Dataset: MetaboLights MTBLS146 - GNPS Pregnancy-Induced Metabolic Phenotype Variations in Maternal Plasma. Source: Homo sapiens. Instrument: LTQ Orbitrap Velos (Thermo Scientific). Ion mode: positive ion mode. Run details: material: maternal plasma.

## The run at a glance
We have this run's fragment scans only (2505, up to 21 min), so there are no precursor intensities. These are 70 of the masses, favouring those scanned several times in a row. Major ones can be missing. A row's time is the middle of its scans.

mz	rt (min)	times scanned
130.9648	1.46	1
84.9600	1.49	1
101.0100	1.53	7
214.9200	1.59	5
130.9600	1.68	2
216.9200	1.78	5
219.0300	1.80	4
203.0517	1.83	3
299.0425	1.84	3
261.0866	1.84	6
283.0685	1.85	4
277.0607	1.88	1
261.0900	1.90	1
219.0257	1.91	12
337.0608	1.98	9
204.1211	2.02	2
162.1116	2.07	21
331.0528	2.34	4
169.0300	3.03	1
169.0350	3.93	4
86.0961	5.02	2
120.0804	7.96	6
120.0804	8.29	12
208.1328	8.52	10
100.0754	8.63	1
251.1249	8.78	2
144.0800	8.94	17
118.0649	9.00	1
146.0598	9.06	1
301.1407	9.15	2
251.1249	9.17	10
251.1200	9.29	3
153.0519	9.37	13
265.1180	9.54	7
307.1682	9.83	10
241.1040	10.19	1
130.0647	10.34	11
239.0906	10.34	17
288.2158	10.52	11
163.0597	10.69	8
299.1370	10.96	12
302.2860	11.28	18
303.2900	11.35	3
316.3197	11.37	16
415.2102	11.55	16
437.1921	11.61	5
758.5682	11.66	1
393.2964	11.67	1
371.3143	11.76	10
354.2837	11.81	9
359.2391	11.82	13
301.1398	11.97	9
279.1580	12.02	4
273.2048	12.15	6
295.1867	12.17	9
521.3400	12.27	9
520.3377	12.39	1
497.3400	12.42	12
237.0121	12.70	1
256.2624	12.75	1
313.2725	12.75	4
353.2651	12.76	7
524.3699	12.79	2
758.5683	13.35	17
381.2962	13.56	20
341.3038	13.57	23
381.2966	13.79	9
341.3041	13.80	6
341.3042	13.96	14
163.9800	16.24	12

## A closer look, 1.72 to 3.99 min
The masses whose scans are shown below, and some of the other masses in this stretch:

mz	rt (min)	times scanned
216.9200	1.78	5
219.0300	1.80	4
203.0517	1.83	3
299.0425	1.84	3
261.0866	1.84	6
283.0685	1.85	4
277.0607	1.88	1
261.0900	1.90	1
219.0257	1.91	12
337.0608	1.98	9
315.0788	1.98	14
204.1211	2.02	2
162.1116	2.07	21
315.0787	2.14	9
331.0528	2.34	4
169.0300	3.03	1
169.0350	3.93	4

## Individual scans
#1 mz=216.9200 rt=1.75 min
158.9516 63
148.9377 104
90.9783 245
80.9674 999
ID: Reads as inorganic or metal-containing ion.

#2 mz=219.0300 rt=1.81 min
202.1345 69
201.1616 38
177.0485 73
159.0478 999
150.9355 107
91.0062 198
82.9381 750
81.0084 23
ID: Reads as inorganic or metal-containing ion. This scan alone may not settle the call.

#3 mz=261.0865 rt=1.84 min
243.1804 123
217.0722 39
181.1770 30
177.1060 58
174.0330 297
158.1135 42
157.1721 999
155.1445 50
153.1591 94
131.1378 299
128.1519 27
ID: Composition C8H18N2NaO4S+; not identified further. This scan alone may not settle the call. Much of the strong signal is not assigned to this ion.

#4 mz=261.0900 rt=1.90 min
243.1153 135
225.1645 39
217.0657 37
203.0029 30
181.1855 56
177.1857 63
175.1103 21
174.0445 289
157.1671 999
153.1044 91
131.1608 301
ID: Composition C8H18N2NaO4S+; not identified further. This scan alone may not settle the call. Much of the strong signal is not assigned to this ion.

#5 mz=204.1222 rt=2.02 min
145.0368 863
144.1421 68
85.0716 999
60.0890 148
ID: Ion formula probably C9H18NO4+. This scan alone may not settle the call. Much of the strong signal is not assigned to this ion.

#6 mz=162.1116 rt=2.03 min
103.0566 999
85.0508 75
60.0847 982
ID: Ion formula probably C7H16NO3+. This scan alone may not settle the call. Much of the strong signal is not assigned to this ion.

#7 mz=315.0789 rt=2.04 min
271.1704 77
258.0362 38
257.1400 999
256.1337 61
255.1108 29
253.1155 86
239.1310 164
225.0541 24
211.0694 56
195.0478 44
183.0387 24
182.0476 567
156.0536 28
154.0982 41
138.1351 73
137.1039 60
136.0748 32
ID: Composition C10H16N2NaO8+; not identified further. This scan alone may not settle the call. Much of the strong signal is not assigned to this ion.

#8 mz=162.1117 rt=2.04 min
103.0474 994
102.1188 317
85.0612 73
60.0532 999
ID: Ion formula probably C7H16NO3+. This scan alone may not settle the call. Much of the strong signal is not assigned to this ion.

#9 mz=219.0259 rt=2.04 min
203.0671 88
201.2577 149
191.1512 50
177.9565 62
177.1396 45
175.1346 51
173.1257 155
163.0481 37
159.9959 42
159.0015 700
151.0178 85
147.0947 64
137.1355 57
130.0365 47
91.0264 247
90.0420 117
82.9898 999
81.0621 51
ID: Reads as inorganic or metal-containing ion. This scan alone may not settle the call.

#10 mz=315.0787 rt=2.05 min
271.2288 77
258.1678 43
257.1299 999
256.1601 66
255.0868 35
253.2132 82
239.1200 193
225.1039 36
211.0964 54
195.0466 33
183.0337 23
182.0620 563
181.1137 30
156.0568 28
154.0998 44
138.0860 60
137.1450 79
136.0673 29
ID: Ion formula probably C10H16N2NaO8+. This scan alone may not settle the call. Much of the strong signal is not assigned to this ion.

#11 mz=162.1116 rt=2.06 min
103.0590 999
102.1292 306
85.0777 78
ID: Ion formula probably C7H16NO3+. This scan alone may not settle the call. Much of the strong signal is not assigned to this ion.

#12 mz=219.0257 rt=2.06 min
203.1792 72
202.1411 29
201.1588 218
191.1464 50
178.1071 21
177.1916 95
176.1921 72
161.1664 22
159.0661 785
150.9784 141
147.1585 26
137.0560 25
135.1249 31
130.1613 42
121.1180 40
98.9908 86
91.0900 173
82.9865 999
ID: Reads as inorganic or metal-containing ion. This scan alone may not settle the call.

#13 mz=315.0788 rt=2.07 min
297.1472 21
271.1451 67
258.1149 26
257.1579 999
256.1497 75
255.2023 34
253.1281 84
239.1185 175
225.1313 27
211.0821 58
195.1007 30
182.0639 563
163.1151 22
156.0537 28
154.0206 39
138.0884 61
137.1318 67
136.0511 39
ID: Ion formula probably C10H16N2NaO8+. This scan alone may not settle the call. Much of the strong signal is not assigned to this ion.

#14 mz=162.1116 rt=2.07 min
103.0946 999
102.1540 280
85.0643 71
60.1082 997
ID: Ion formula probably C7H16NO3+. This scan alone may not settle the call. Much of the strong signal is not assigned to this ion.

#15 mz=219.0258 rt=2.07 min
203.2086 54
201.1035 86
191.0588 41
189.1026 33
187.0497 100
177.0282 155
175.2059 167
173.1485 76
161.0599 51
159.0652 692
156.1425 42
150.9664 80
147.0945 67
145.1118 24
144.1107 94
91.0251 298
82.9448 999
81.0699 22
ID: Reads as inorganic or metal-containing ion. This scan alone may not settle the call.

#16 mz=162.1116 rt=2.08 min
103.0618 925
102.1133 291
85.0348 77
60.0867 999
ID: Ion formula probably C7H16NO3+. This scan alone may not settle the call.

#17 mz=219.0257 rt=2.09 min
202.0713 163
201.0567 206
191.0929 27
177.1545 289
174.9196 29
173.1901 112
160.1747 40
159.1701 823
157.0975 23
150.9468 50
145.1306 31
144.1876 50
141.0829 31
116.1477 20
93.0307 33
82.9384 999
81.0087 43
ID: Reads as inorganic or metal-containing ion. This scan alone may not settle the call.

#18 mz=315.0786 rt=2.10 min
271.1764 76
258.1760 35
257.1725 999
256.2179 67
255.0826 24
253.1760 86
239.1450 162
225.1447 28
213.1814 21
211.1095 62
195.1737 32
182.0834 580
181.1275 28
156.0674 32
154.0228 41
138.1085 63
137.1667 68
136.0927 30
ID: Ion formula probably C10H16N2NaO8+. This scan alone may not settle the call. Much of the strong signal is not assigned to this ion.

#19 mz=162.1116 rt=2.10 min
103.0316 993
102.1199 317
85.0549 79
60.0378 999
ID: Ion formula probably C7H16NO3+. This scan alone may not settle the call. Much of the strong signal is not assigned to this ion.

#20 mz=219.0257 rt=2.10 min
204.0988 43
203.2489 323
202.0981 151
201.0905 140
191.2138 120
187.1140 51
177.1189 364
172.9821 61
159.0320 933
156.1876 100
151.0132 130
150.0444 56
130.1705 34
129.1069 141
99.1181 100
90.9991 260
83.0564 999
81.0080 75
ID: Reads as inorganic or metal-containing ion. This scan alone may not settle the call.

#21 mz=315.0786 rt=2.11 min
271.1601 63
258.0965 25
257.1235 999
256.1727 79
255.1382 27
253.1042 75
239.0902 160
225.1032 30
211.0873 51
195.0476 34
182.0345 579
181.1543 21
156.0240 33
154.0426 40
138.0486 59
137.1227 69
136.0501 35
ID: Ion formula probably C10H16N2NaO8+. This scan alone may not settle the call. Much of the strong signal is not assigned to this ion.

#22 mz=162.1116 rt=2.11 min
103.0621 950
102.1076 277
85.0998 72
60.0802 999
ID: Ion formula probably C7H16NO3+. This scan alone may not settle the call.
Fragment ions:
  60.0802: C3H10N+
  85.0998: C6H13+

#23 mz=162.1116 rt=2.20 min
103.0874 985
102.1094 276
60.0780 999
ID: Ion formula probably C7H16NO3+. This scan alone may not settle the call. Much of the strong signal is not assigned to this ion.

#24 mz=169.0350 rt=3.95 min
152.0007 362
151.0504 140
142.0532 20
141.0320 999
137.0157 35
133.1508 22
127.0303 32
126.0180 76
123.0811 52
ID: Composition C5H5N4O3+; not identified further. This scan alone may not settle the call. Much of the strong signal is not assigned to this ion.

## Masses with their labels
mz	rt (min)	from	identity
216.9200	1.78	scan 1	probably an inorganic or metal-containing ion
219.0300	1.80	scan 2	probably an inorganic or metal-containing ion
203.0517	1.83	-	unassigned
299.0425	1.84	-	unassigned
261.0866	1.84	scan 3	probably C8H18N2NaO4S+ (the spectrum may be mixed)
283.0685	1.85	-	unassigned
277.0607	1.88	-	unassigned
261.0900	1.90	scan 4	probably C8H18N2NaO4S+ (the spectrum may be mixed)
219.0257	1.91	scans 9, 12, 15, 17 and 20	probably an inorganic or metal-containing ion
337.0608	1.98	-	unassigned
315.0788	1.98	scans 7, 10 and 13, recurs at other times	probably C10H16N2NaO8+ (the spectrum may be mixed) (perhaps background, or a peak's tail)
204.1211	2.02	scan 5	tentatively C9H18NO4+ (the spectrum may be mixed)
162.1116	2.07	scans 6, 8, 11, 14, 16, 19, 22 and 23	tentatively C7H16NO3+ (the spectrum may be mixed)
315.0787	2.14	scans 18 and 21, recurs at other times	tentatively C10H16N2NaO8+ (the spectrum may be mixed) (perhaps background, or a peak's tail)
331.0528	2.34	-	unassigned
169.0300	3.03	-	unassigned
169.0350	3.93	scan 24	probably C5H5N4O3+ (the spectrum may be mixed)